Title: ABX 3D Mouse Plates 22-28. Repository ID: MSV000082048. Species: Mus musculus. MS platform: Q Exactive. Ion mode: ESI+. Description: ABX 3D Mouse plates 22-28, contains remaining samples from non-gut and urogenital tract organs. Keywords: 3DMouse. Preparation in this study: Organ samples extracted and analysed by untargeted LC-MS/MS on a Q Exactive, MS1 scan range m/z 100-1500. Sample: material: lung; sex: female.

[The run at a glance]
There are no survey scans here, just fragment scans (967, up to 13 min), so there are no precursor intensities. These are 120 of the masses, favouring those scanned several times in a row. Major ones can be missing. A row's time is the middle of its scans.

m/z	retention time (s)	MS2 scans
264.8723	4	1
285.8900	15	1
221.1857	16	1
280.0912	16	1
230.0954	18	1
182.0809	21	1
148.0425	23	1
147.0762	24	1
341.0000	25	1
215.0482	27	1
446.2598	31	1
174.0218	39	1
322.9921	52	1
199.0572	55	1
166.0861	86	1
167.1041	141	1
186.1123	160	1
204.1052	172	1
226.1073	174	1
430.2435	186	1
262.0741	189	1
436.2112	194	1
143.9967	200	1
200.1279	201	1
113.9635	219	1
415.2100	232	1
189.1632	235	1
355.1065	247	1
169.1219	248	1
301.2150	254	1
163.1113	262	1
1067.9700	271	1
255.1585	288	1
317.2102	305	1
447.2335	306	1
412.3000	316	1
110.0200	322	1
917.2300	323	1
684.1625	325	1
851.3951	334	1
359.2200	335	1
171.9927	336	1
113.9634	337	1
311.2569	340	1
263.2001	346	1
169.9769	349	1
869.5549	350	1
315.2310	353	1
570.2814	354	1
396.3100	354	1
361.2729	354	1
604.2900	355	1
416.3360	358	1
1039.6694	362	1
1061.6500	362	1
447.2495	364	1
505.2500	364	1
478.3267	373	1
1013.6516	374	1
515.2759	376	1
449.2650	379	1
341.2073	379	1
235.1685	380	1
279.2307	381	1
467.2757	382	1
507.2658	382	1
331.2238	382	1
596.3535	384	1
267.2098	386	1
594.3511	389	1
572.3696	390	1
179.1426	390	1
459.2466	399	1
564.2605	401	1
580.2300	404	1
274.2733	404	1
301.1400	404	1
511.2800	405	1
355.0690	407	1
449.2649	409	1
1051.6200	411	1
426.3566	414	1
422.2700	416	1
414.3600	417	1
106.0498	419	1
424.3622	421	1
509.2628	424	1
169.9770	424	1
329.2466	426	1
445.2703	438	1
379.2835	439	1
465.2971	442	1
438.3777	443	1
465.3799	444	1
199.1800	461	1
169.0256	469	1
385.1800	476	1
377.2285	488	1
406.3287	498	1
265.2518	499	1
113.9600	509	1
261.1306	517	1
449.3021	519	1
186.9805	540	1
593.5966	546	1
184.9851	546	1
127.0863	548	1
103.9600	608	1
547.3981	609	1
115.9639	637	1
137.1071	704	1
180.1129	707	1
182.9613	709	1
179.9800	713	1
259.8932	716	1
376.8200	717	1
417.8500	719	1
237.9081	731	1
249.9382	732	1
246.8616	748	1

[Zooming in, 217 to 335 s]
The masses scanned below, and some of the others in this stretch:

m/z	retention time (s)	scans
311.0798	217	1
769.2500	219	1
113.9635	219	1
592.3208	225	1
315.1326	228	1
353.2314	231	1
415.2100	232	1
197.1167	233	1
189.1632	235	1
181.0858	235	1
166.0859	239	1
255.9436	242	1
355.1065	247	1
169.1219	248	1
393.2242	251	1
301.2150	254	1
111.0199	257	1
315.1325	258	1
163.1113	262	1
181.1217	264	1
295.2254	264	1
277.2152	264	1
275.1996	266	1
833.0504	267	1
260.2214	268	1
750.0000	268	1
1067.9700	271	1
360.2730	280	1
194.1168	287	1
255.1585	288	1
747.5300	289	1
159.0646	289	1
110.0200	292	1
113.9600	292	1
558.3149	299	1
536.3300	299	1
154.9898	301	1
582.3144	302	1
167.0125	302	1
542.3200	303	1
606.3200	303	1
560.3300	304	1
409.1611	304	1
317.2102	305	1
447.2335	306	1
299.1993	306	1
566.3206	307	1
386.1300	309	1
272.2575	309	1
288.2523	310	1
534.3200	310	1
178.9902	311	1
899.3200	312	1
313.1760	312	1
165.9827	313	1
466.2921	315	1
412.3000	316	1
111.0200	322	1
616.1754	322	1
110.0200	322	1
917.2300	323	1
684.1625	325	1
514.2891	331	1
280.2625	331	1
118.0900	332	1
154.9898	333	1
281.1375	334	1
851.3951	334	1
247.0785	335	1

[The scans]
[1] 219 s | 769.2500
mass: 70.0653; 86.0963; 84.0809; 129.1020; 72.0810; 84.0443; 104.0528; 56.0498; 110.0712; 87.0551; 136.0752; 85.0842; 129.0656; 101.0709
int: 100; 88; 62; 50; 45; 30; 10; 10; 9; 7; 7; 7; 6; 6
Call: By mass alone: 129.1020 C6H13N2O+, 129.0656 C5H9N2O2+, 110.0712 C5H8N3+, 101.0709 C4H9N2O+, 87.0551 C3H7N2O+, 86.0963 C5H12N+, 84.0809 C5H10N+, 84.0443 C4H6NO+, 72.0810 C4H10N+, 70.0653 C4H8N+, 56.0498 C3H6N+. Commonly read as 86.0963 (leucine or isoleucine immonium), 84.0809 (lysine or pipecolate immonium), 84.0443 (glutamate or glutamine fragment), though other structures fit.

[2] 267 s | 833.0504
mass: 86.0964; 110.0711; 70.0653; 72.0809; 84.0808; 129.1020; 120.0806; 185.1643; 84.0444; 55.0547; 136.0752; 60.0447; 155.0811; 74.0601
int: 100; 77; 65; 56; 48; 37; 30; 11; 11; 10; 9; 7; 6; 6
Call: By mass alone: 155.0811 C7H11N2O2+, 136.0752 C8H10NO+, 129.1020 C6H13N2O+, 120.0806 C8H10N+, 110.0711 C5H8N3+, 86.0964 C5H12N+, 84.0808 C5H10N+, 84.0444 C4H6NO+, 74.0601 C3H8NO+, 72.0809 C4H10N+, 70.0653 C4H8N+, 60.0447 C2H6NO+, 55.0547 C4H7+. Commonly read as 120.0806 (phenylalanine immonium), 110.0711 (histidine immonium), 86.0964 (leucine or isoleucine immonium), though other structures fit.

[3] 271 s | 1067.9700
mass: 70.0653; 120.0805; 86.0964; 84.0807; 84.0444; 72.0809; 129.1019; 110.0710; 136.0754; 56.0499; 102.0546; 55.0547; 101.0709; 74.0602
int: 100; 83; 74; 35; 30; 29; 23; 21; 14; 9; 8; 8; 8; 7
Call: By mass alone: 136.0754 C8H10NO+, 129.1019 C6H13N2O+, 120.0805 C8H10N+, 110.0710 C5H8N3+, 102.0546 C4H8NO2+, 101.0709 C4H9N2O+, 86.0964 C5H12N+, 84.0807 C5H10N+, 84.0444 C4H6NO+, 74.0602 C3H8NO+, 72.0809 C4H10N+, 70.0653 C4H8N+, 56.0499 C3H6N+, 55.0547 C4H7+. Commonly read as 120.0805 (phenylalanine immonium), 110.0710 (histidine immonium), 86.0964 (leucine or isoleucine immonium), though other structures fit.

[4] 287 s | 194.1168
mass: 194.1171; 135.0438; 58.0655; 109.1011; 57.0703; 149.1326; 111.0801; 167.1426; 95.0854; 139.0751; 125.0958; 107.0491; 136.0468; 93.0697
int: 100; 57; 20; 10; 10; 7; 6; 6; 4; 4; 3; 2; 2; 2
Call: Ion C11H16NO2+, likely [M]+ of C11H16NO2; structure open.
Structure candidates for C11H16NO2 [M]+, most likely first: (4-carboxyphenyl)methyl-trimethylazanium, C[N+](C)(C)Cc1ccc(C(=O)O)cc1 (0.46); none of these (0.54)
Peaks: m/z 194.1171 precursor; m/z 139.0751 C8H11O2+ (loss of C3H5N); m/z 135.0438 C8H7O2+ (loss of C3H9N); m/z 125.0958 C8H13O+ (loss of C3H3NO); m/z 111.0801 C7H11O+ (loss of C4H5NO); m/z 109.1011 C8H13+ (loss of C3H3NO2); m/z 95.0854 C7H11+ (loss of C4H5NO2); m/z 58.0655 C3H8N+; m/z 57.0703 C4H9+

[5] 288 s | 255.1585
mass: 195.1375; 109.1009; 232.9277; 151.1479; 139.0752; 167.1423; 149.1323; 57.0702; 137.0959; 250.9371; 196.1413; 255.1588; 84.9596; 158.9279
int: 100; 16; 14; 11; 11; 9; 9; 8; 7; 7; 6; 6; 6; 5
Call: Ion C14H23O4+, likely [M+H]+ of C14H22O4; structure open.
Peaks: m/z 255.1588 precursor; m/z 195.1375 C12H19O2+ (loss of C2H4O2); m/z 167.1423 C11H19O+ (loss of C3H4O3); m/z 151.1479 C11H19+; m/z 149.1323 C11H17+; m/z 139.0752 C8H11O2+; m/z 137.0959 C9H13O+; m/z 109.1009 C8H13+; m/z 57.0702 C4H9+

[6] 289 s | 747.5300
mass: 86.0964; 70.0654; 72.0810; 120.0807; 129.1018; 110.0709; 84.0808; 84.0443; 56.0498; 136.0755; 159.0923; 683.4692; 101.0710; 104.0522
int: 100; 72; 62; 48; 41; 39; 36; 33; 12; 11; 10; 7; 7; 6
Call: By mass alone: 136.0755 C8H10NO+, 120.0807 C8H10N+, 110.0709 C5H8N3+, 101.0710 C4H9N2O+, 86.0964 C5H12N+, 84.0808 C5H10N+, 84.0443 C4H6NO+, 72.0810 C4H10N+, 70.0654 C4H8N+, 56.0498 C3H6N+. Commonly read as 120.0807 (phenylalanine immonium), 110.0709 (histidine immonium), 86.0964 (leucine or isoleucine immonium), though other structures fit.

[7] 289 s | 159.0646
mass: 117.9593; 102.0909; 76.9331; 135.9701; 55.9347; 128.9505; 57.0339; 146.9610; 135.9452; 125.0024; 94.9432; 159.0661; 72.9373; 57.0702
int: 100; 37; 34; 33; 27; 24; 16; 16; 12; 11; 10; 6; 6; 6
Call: Ion formula probably C7H11O4+. A better scan would help confirm this. Much of the strong signal is not assigned to this ion.

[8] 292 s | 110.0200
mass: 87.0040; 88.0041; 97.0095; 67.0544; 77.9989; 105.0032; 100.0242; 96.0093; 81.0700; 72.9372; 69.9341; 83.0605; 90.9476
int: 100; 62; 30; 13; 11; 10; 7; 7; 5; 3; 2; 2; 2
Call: Likely inorganic or metal-containing ion.

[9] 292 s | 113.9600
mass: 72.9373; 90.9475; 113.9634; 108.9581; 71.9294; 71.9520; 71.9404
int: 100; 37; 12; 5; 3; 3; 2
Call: Likely inorganic or metal-containing ion.

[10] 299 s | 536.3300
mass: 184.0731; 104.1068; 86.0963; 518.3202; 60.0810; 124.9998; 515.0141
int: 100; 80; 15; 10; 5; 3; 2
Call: Tentatively the lipid LPC 18:2;O (C26H50NO8P, [M+H]+).
Peaks: m/z 184.0731 C5H15NO4P+; m/z 104.1068 C5H14NO+; m/z 86.0963 C5H12N+; m/z 60.0810 C3H10N+

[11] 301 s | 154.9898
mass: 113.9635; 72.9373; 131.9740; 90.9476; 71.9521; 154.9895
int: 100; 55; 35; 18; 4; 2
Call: Likely inorganic or metal-containing ion.

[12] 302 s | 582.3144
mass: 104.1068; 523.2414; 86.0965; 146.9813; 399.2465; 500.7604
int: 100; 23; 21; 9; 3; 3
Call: Tentatively the lipid PC 20:3 (C28H50NO8P, [M+Na]+).
Peaks: m/z 523.2414 C25H41NaO8P+ (loss of C3H9N); m/z 146.9813 C2H5NaO4P+; m/z 104.1068 C5H14NO+; m/z 86.0965 C5H12N+

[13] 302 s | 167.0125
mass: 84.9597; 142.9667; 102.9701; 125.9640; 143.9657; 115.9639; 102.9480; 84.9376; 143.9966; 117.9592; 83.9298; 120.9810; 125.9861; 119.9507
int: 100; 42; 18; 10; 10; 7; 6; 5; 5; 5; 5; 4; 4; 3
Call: Likely inorganic or metal-containing ion.

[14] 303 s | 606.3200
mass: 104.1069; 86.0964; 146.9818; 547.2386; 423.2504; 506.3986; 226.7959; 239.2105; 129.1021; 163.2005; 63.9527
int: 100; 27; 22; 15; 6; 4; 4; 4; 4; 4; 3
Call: By mass alone: 104.1069 C5H14NO+, 86.0964 C5H12N+. Commonly read as 104.1069 (choline), 86.0964 (leucine or isoleucine immonium), though other structures fit.

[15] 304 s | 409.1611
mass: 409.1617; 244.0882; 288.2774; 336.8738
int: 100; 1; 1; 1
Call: Ion formula C22H26NaO6+; adduct and structure open. A better scan would help confirm this.

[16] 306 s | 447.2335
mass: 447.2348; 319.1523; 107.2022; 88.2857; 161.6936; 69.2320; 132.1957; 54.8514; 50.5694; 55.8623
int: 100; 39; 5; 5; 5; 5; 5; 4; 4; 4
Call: Ion formula C23H36NaO7+; adduct and structure open. A better scan would help confirm this.

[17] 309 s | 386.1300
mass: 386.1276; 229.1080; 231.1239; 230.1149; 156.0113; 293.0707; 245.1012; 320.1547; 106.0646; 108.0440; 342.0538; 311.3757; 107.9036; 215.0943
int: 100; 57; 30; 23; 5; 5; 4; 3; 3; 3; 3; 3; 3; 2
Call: By mass alone: 108.0440 C6H6NO+, 106.0646 C7H8N+.

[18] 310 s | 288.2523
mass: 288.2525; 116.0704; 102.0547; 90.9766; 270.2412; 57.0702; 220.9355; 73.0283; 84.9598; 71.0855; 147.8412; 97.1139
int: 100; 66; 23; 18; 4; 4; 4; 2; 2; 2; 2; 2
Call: Likely 2-(dodecylamino)-3-hydroxybutanoic acid, CCCCCCCCCCCCNC(C(=O)O)C(C)O or a close isomer (C16H33NO3, [M+H]+).
Structure candidates for C16H33NO3 [M+H]+, most likely first: 2-(dodecylamino)-3-hydroxybutanoic acid, CCCCCCCCCCCCNC(C(=O)O)C(C)O (0.35); 3-[2-hydroxydodecyl(methyl)amino]propanoic acid, CCCCCCCCCCC(O)CN(C)CCC(=O)O (0.06); none of these (0.59)
Peaks: m/z 288.2525 precursor; m/z 270.2412 C16H32NO2+ (loss of H2O); m/z 116.0704 C5H10NO2+; m/z 102.0547 C4H8NO2+; m/z 57.0702 C4H9+

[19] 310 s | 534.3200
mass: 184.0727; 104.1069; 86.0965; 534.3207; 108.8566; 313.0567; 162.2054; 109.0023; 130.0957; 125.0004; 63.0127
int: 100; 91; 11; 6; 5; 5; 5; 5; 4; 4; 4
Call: Likely the lipid PC 18:2 (C26H48NO8P, [M+H]+).
Peaks: m/z 534.3207 precursor; m/z 184.0727 C5H15NO4P+; m/z 125.0004 C2H6O4P+; m/z 104.1069 C5H14NO+; m/z 86.0965 C5H12N+

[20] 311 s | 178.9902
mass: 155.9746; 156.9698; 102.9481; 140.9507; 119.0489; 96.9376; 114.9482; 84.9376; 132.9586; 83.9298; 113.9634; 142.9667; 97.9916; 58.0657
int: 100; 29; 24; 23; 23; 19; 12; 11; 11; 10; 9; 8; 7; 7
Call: Likely inorganic or metal-containing ion.

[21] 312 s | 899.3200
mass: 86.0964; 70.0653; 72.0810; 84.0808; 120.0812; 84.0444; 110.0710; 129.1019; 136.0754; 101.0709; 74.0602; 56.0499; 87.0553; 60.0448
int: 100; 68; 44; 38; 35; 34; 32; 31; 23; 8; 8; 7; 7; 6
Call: By mass alone: 136.0754 C8H10NO+, 129.1019 C6H13N2O+, 120.0812 C8H10N+, 110.0710 C5H8N3+, 101.0709 C4H9N2O+, 87.0553 C3H7N2O+, 86.0964 C5H12N+, 84.0808 C5H10N+, 84.0444 C4H6NO+, 74.0602 C3H8NO+, 72.0810 C4H10N+, 70.0653 C4H8N+, 60.0448 C2H6NO+, 56.0499 C3H6N+. Commonly read as 136.0754 (tyrosine immonium), 120.0812 (phenylalanine immonium), 110.0710 (histidine immonium), though other structures fit.

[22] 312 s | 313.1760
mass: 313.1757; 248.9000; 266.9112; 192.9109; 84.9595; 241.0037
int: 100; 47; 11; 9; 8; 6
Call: Ion formula C18H26NaO3+; adduct and structure open. Another ion of the same compound would help confirm this.

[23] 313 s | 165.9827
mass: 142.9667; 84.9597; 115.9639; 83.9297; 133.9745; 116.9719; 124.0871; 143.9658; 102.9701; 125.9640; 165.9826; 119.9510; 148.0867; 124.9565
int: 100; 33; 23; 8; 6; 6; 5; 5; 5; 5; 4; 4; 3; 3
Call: Likely inorganic or metal-containing ion.

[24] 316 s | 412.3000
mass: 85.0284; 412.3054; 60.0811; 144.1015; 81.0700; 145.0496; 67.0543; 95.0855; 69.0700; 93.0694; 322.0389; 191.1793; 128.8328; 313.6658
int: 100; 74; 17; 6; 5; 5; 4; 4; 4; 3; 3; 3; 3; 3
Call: By mass alone: 144.1015 C7H14NO2+, 85.0284 C4H5O2+, 81.0700 C6H9+, 60.0811 C3H10N+. Commonly read as 85.0284 (the acylcarnitine marker), though other structures fit.

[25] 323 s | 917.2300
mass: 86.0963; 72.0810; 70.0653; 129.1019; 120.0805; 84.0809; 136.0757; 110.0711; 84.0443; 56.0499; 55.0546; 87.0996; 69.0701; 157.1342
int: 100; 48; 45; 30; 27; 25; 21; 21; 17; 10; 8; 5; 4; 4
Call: By mass alone: 136.0757 C8H10NO+, 129.1019 C6H13N2O+, 120.0805 C8H10N+, 110.0711 C5H8N3+, 86.0963 C5H12N+, 84.0809 C5H10N+, 84.0443 C4H6NO+, 72.0810 C4H10N+, 70.0653 C4H8N+, 56.0499 C3H6N+, 55.0546 C4H7+. Commonly read as 136.0757 (tyrosine immonium), 120.0805 (phenylalanine immonium), 110.0711 (histidine immonium), though other structures fit.

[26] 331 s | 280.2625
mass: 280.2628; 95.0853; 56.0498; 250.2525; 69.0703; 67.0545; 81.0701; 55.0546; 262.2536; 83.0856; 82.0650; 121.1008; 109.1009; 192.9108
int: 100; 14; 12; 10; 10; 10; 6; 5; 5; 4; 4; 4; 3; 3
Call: Tentatively the lipid SPB 18:2;O2 (C18H35NO2, [M+H-H2O]+).
Peaks: m/z 280.2628 precursor; m/z 262.2536 C18H32N+ (loss of H2O); m/z 250.2525 C17H32N+ (loss of CH2O); m/z 121.1008 C9H13+; m/z 109.1009 C8H13+; m/z 95.0853 C7H11+; m/z 83.0856 C6H11+; m/z 82.0650 C5H8N+; m/z 81.0701 C6H9+; m/z 69.0703 C5H9+; m/z 67.0545 C5H7+; m/z 56.0498 C3H6N+; m/z 55.0546 C4H7+

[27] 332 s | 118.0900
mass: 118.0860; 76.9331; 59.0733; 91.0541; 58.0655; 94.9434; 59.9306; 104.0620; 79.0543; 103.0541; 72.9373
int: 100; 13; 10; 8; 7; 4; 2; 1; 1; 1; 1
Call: Unknown.

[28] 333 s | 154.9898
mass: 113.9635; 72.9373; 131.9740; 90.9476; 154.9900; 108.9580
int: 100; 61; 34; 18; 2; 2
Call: Likely inorganic or metal-containing ion.

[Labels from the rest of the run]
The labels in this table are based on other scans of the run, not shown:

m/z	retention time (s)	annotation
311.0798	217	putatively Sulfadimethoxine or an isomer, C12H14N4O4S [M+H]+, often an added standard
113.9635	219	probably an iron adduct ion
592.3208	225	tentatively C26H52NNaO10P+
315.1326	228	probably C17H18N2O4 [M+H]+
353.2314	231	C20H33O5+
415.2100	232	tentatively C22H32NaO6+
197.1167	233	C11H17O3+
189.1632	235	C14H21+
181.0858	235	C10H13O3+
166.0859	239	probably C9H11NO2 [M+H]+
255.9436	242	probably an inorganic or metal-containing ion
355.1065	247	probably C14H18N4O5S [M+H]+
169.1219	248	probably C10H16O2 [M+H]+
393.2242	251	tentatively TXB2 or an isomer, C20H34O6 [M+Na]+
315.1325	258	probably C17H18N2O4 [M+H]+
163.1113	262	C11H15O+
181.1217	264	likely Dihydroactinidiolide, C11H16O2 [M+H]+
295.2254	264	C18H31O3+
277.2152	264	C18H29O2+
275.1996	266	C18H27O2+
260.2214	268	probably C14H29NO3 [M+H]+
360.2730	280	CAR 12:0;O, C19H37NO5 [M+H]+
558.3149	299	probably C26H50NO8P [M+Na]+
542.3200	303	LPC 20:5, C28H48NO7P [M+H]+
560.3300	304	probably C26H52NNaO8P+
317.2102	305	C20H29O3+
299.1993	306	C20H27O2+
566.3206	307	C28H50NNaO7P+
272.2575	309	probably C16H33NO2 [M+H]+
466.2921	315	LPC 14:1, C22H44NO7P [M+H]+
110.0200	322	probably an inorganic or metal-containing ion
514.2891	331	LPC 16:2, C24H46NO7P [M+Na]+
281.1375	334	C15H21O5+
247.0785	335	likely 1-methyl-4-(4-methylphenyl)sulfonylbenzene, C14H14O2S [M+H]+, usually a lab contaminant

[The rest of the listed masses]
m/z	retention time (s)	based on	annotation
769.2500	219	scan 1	not assigned
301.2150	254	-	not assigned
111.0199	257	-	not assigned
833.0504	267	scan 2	not assigned
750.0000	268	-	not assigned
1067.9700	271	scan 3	not assigned
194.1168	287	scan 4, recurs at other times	probably C11H16NO2 [M]+ (perhaps background, or a peak's tail)
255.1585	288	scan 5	probably C14H22O4 [M+H]+
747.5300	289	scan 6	not assigned
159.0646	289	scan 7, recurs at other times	tentatively C7H11O4+ (the spectrum may be mixed) (perhaps background, or a peak's tail)
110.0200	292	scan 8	probably an inorganic or metal-containing ion
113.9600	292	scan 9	probably an inorganic or metal-containing ion
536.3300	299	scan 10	tentatively LPC 18:2;O, C26H50NO8P [M+H]+
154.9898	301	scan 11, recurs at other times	probably an inorganic or metal-containing ion (perhaps background, or a peak's tail)
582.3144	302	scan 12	tentatively PC 20:3, C28H50NO8P [M+Na]+
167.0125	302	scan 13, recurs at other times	probably an inorganic or metal-containing ion (perhaps background, or a peak's tail)
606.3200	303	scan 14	not assigned
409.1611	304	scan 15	probably C22H26NaO6+
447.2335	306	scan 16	probably C23H36NaO7+
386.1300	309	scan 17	not assigned
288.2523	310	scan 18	likely 2-(dodecylamino)-3-hydroxybutanoic acid or an isomer, C16H33NO3 [M+H]+
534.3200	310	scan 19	likely PC 18:2, C26H48NO8P [M+H]+
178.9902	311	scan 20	probably an inorganic or metal-containing ion
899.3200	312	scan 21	not assigned
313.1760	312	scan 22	probably C18H26NaO3+
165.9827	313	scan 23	probably an inorganic or metal-containing ion
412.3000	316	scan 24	not assigned
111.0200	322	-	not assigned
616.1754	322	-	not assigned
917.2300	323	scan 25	not assigned
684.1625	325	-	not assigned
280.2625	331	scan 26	tentatively SPB 18:2;O2, C18H35NO2 [M+H-H2O]+
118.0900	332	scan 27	not assigned
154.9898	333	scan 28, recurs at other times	probably an inorganic or metal-containing ion (perhaps background, or a peak's tail)
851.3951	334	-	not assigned